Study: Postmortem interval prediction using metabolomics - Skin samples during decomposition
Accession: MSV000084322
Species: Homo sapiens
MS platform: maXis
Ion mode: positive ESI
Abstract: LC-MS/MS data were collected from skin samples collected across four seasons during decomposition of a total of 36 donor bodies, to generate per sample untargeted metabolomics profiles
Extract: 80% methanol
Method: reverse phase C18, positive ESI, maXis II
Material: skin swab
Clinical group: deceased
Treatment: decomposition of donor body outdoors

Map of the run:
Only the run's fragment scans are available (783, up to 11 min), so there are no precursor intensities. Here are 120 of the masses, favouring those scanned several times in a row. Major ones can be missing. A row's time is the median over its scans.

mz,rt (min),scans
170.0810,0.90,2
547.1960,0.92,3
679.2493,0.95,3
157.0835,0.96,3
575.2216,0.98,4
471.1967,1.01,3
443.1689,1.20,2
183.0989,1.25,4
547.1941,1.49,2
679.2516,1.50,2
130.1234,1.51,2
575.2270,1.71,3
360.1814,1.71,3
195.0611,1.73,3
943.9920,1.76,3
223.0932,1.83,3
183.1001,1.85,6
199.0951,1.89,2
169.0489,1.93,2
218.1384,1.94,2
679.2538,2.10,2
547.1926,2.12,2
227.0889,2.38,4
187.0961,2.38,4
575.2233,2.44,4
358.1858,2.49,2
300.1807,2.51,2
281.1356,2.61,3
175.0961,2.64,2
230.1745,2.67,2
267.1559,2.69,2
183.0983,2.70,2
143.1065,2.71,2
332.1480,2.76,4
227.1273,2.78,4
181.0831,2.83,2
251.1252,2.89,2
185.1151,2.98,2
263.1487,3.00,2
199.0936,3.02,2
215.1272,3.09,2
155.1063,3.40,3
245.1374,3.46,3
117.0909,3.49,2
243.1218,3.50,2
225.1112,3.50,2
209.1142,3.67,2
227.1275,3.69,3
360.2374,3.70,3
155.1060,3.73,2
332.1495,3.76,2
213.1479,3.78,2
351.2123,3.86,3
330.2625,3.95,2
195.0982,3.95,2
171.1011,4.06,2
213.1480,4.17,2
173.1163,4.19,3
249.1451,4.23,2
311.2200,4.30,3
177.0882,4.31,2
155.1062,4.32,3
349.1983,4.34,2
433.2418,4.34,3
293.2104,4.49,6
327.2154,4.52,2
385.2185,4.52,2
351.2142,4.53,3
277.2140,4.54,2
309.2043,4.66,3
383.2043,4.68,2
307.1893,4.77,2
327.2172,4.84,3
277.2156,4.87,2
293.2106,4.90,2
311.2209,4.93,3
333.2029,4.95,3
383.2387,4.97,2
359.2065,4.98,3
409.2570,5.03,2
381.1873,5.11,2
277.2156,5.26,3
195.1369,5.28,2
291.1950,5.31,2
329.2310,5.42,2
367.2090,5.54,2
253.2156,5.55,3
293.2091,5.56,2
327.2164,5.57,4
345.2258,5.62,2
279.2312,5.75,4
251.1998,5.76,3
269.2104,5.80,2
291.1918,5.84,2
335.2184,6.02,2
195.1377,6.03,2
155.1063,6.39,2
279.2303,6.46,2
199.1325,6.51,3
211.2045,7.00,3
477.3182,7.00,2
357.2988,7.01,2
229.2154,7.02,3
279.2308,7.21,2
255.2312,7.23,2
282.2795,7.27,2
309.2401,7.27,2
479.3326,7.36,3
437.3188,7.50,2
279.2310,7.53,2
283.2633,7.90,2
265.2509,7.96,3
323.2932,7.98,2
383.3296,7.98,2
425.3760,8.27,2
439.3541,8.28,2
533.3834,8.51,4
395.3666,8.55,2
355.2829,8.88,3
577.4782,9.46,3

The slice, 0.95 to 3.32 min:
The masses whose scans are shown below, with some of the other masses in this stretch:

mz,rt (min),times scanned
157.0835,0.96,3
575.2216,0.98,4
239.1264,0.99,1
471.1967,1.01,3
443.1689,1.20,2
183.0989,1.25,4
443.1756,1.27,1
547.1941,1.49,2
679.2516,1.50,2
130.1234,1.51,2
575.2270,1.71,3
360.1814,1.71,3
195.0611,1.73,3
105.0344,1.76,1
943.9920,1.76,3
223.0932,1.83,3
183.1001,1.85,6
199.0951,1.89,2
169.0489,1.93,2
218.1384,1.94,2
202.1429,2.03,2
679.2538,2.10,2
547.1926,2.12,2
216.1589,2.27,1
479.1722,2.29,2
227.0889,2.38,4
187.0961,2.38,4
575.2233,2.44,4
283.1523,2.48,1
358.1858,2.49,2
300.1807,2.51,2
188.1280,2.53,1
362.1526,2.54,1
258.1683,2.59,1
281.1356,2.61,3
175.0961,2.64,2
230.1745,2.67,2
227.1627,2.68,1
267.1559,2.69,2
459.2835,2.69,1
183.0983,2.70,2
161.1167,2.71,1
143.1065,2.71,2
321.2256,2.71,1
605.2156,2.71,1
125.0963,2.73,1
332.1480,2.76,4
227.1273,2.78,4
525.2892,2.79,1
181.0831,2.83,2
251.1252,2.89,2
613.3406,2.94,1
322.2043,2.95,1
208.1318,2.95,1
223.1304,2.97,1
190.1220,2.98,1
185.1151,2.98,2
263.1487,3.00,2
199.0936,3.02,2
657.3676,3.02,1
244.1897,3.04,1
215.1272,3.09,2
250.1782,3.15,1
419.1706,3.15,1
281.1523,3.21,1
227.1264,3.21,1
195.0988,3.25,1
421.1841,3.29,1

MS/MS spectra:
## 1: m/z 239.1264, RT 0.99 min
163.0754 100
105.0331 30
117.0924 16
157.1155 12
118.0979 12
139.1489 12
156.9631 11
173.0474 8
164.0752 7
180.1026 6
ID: C13H19O4+; most likely C13H18O4 as [M+H]+. No structure assigned. Likely class: Benzene and substituted derivatives.
Peaks: 105.0331 = C7H5O+; 117.0924 = C6H13O2+; 139.1489 = C10H19+ (loss of C3O4); 163.0754 = C10H11O2+ (loss of C3H8O2)

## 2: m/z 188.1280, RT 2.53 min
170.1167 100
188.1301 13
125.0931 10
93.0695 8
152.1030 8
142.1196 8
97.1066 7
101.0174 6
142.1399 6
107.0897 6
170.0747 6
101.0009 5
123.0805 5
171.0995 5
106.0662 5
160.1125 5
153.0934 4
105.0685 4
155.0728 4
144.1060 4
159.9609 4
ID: C9H18NO3+; most likely C9H17NO3 as [M+H]+. No structure assigned. This scan alone may not settle the call.
Peaks: 93.0695 = C7H9+; 105.0685 = C8H9+; 106.0662 = C7H8N+; 123.0805 = C8H11O+; 170.1167 = C9H16NO2+ (loss of H2O); 188.1301 = C9H18NO3+ precursor
Candidates for C9H17NO3 [M+H]+, with the chance of each: 8-amino-7-oxononanoic acid, CC(N)C(=O)CCCCCC(=O)O, p=0.25; none of these, p=0.75

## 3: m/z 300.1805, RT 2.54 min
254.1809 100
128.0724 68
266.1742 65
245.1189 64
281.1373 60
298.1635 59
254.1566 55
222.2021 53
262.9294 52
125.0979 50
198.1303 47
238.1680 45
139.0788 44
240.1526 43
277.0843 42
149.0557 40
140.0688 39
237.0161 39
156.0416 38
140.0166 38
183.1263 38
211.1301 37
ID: Best ion formula, uncertain: C15H26NO5+. Some main peaks are unassigned, so the spectrum may be mixed.

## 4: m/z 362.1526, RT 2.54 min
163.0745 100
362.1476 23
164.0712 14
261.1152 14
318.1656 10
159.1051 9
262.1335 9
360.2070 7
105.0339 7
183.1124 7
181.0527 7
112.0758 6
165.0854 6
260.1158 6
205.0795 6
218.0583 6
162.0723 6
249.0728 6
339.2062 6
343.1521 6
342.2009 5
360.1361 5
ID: Tentatively Levofloxacin, CC1COc2c(N3CCN(C)CC3)c(F)cc3c(=O)c(C(=O)O)cn1c23 (C18H20FN3O4, [M+H]+). This scan alone may not settle the call.
Peaks: 112.0758 = C6H10NO+; 162.0723 = C10H9FN+; 163.0745 = C10H11O2+; 165.0854 = C5H13N2O4+; 205.0795 = C11H10FN2O+; 249.0728 = C17H10FO+; 362.1476 = C18H21FN3O4+ precursor
Candidates for C18H20FN3O4 [M+H]+, with the chance of each: Levofloxacin, CC1COc2c(N3CCN(C)CC3)c(F)cc3c(=O)c(C(=O)O)cn1c23, p=0.52; none of these, p=0.48

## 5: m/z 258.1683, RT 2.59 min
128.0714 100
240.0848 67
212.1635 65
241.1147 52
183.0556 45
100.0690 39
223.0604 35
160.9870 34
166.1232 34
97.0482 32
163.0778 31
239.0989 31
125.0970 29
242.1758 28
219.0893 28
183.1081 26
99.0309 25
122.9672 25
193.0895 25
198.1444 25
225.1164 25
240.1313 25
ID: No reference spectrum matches. No confident formula. Losses from the precursor: CH2O2 to 212.1635.

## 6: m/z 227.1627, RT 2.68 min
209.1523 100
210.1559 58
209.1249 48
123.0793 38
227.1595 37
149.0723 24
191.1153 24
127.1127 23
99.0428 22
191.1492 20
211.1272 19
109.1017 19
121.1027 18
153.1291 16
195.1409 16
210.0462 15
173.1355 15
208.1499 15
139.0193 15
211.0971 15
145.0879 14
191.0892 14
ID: Best ion formula, uncertain: C13H23O3+. Some main peaks are unassigned, so the spectrum may be mixed.

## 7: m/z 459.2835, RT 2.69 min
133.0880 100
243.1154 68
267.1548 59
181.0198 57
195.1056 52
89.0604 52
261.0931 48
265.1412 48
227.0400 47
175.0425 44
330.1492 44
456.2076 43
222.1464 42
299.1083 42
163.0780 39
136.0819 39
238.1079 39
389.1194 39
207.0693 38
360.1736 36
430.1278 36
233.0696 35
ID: Best ion formula, uncertain: C20H43O11+. This scan alone may not settle the call. Some main peaks are unassigned, so the spectrum may be mixed.

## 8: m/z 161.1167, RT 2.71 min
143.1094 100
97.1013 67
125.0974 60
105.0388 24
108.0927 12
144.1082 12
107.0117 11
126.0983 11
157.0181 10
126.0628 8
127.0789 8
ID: Ion formula C8H17O3+; adduct and structure open. This scan alone may not settle the call.

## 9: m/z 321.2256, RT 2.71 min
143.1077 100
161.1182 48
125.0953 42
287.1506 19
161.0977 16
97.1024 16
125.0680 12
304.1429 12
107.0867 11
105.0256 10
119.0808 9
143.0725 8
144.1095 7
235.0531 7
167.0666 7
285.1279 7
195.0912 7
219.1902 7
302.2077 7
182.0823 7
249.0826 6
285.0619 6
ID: Ion formula C16H33O6+; adduct and structure open. This scan alone may not settle the call.
Peaks: 97.1024 = C7H13+; 107.0867 = C8H11+; 125.0953 = C8H13O+; 143.1077 = C8H15O2+; 161.0977 = C11H13O+; 161.1182 = C8H17O3+

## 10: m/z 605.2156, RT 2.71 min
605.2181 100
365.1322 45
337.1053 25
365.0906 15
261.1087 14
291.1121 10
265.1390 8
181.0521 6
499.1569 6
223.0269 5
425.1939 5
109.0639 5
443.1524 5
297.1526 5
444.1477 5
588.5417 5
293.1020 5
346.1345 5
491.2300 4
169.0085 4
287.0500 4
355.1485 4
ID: [M+Na]+ of C28H38O13; a weak lead is Lyoniresinol 9'-glucoside, COc1cc(C2c3c(cc(OC)c(O)c3OC)CC(CO)C2COC2OC(CO)C(O)C(O)C2O)cc(OC)c1O or something close to it. This scan alone may not settle the call.
Peaks: 261.1087 = C13H18NaO4+; 265.1390 = C13H22NaO4+; 297.1526 = C12H25O8+; 337.1053 = C18H18NaO5+; 355.1485 = C19H24NaO5+; 365.0906 = C17H17O9+; 605.2181 = C28H38NaO13+ precursor

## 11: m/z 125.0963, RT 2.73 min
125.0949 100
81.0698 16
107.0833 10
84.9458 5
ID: C8H13O+; most likely C8H12O as [M+H]+. No structure assigned.
Peaks: 81.0698 = C6H9+ (loss of C2H4O); 125.0949 = C8H13O+ precursor
Candidates for C8H12O [M+H]+, with the chance of each: 2,6-Octadienal, CC=CCCC=CC=O, p=0.25; 4,4a,5,6,7,7a-hexahydrocyclopenta[b]pyran, C1=COC2CCCC2C1, p=0.05; 1-oxaspiro[4.4]non-2-ene, C1=COC2(C1)CCCC2, p=0.04; none of these, p=0.66

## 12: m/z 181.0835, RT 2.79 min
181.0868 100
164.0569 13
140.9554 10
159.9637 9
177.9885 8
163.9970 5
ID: Best ion formula, uncertain: C10H13O3+. This scan alone may not settle the call.

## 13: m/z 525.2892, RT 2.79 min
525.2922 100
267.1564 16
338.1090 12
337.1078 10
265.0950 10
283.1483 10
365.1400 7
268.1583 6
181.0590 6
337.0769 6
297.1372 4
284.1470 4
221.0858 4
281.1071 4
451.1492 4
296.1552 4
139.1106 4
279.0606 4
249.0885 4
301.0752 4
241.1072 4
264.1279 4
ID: Best ion formula, uncertain: C22H46NaO12+. Another ion of the same compound would help confirm this.

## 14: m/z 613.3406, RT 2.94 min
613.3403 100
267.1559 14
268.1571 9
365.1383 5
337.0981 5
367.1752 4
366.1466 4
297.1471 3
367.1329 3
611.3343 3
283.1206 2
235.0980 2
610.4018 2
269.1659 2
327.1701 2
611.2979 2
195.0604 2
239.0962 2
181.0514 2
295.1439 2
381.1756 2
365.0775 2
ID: Likely HO-PEG13-OH, OCCOCCOCCOCCOCCOCCOCCOCCOCCOCCOCCOCCOCCO (C26H54O14, [M+Na]+). Likely class: Organooxygen compounds. Another ion of the same compound would help confirm this.
Peaks: 181.0514 = C9H9O4+; 235.0980 = C13H15O4+; 283.1206 = C14H19O6+; 365.1383 = C13H26NaO10+; 381.1756 = C14H30NaO10+; 613.3403 = C26H54NaO14+ precursor

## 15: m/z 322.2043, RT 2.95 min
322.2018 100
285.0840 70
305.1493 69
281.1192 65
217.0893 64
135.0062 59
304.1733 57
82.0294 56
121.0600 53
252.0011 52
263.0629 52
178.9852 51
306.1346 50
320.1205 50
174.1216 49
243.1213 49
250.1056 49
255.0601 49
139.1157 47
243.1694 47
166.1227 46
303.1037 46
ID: Best ion formula, uncertain: C18H28NO4+. This scan alone may not settle the call. Some main peaks are unassigned, so the spectrum may be mixed.

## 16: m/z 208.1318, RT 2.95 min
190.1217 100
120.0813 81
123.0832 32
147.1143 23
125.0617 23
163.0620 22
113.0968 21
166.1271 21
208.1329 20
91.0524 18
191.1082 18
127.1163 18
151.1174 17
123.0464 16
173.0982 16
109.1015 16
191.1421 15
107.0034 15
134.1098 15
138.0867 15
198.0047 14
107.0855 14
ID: Best ion formula, uncertain: C12H18NO2+.

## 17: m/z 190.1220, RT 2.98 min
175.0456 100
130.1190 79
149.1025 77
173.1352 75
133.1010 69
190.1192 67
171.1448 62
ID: Ion formula C12H16NO+; adduct and structure open. This scan alone may not settle the call.

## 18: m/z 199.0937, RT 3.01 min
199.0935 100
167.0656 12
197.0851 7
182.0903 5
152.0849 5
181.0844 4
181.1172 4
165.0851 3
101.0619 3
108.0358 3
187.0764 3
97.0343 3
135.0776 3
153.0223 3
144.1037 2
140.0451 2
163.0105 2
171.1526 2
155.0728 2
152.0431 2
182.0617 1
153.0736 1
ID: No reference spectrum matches. No confident formula. Losses from the precursor: H2O to 181.0844, CH2O2 + H2O to 135.0776.

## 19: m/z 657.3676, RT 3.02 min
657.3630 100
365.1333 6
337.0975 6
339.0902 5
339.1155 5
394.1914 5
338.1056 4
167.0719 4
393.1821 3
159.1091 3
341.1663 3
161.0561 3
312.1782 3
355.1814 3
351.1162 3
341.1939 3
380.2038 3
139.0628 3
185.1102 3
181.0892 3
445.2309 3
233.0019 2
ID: Best ion formula, uncertain: C28H58NaO15+. Another ion of the same compound would help confirm this.

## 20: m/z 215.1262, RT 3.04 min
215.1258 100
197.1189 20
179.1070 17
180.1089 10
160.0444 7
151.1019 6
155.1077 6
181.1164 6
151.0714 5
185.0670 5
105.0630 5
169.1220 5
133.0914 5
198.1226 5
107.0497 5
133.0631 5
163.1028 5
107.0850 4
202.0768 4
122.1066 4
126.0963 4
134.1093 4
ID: Best ion formula, uncertain: C11H19O4+.

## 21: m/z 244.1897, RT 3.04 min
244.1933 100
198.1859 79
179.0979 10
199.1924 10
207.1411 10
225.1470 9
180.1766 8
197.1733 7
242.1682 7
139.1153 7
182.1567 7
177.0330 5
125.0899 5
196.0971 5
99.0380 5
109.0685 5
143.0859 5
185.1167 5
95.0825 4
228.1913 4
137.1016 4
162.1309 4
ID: Best ion formula, uncertain: C13H26NO3+.
Peaks: 180.1766 = C12H22N+ (loss of CH2O2 + H2O); 185.1167 = C10H17O3+ (loss of C3H9N); 198.1859 = C12H24NO+ (loss of CH2O2); 244.1933 = C13H26NO3+ precursor

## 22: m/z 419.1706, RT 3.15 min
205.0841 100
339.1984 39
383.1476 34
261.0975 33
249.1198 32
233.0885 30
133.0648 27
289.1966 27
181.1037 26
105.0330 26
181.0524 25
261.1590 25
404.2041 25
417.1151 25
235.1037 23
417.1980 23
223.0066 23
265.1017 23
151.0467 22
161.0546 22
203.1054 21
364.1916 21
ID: Best ion formula, uncertain: C22H27O8+. This scan alone may not settle the call. Some main peaks are unassigned, so the spectrum may be mixed.

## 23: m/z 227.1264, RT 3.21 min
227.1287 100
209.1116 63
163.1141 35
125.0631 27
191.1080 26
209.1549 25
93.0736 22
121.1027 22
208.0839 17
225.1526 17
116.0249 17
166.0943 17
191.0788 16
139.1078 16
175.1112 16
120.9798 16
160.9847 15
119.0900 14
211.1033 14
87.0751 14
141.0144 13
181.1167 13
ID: Best ion formula, uncertain: C12H19O4+. Some main peaks are unassigned, so the spectrum may be mixed.

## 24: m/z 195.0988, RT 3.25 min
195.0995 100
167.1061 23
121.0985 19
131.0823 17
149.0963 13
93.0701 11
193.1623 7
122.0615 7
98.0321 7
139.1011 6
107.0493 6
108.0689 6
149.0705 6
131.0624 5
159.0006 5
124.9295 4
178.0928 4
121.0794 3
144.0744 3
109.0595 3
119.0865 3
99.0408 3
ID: Best ion formula, uncertain: C11H15O3+. This scan alone may not settle the call.

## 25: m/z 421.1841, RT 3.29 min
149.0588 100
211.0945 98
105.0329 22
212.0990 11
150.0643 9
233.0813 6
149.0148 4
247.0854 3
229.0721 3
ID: Ion formula C22H29O8+; adduct and structure open. Likely class: Benzene and substituted derivatives.
Peaks: 105.0329 = C7H5O+; 149.0588 = C9H9O2+; 211.0945 = C11H15O4+; 233.0813 = C13H13O4+

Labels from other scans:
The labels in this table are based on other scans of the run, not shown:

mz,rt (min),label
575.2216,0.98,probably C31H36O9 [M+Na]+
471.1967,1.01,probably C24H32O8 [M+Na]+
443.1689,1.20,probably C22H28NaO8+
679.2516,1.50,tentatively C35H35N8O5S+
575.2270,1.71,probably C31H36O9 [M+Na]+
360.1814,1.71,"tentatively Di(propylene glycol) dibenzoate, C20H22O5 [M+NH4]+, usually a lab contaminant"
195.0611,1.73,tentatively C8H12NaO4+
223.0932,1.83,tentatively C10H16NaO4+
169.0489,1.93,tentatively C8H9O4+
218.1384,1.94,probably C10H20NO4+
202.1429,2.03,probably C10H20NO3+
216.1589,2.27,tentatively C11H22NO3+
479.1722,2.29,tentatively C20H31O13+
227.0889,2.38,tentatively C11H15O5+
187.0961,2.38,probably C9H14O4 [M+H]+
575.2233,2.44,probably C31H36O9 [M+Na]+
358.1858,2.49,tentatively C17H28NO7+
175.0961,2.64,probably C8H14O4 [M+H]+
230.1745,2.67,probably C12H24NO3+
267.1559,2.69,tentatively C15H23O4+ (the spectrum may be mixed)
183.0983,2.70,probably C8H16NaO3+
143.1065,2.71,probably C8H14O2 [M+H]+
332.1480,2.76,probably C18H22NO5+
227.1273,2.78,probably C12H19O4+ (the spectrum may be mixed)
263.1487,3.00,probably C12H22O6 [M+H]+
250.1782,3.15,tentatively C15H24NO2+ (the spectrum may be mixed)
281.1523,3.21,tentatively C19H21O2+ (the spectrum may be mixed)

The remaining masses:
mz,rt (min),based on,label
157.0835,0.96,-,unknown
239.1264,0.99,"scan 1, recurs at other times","probably C13H18O4 [M+H]+ (perhaps background, or a peak's tail)"
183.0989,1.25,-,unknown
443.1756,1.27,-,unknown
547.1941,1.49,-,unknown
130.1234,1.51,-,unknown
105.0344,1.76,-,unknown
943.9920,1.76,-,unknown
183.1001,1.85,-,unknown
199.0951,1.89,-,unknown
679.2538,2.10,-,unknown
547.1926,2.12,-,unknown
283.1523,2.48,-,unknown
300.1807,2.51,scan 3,tentatively C15H26NO5+ (the spectrum may be mixed)
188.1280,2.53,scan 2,probably C9H17NO3 [M+H]+
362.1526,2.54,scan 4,"tentatively Levofloxacin, C18H20FN3O4 [M+H]+"
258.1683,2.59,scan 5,unknown
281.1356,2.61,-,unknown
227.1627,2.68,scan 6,tentatively C13H23O3+ (the spectrum may be mixed)
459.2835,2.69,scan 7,tentatively C20H43O11+ (the spectrum may be mixed)
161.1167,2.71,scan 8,probably C8H17O3+
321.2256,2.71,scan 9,probably C16H33O6+
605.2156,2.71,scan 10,"tentatively Lyoniresinol 9'-glucoside or an isomer, C28H38O13 [M+Na]+"
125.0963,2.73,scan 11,probably C8H12O [M+H]+
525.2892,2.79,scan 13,tentatively C22H46NaO12+
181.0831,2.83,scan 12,tentatively C10H13O3+
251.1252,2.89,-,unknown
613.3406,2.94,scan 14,"likely HO-PEG13-OH, C26H54O14 [M+Na]+, usually a lab contaminant"
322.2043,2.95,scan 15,tentatively C18H28NO4+ (the spectrum may be mixed)
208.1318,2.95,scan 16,tentatively C12H18NO2+
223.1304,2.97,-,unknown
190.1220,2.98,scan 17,probably C12H16NO+
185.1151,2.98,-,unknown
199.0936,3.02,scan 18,unknown
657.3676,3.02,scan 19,tentatively C28H58NaO15+
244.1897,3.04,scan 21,tentatively C13H26NO3+
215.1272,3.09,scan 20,tentatively C11H19O4+
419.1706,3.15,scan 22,tentatively C22H27O8+ (the spectrum may be mixed)
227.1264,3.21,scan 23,tentatively C12H19O4+ (the spectrum may be mixed)
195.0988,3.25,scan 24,tentatively C11H15O3+
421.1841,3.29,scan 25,C22H29O8+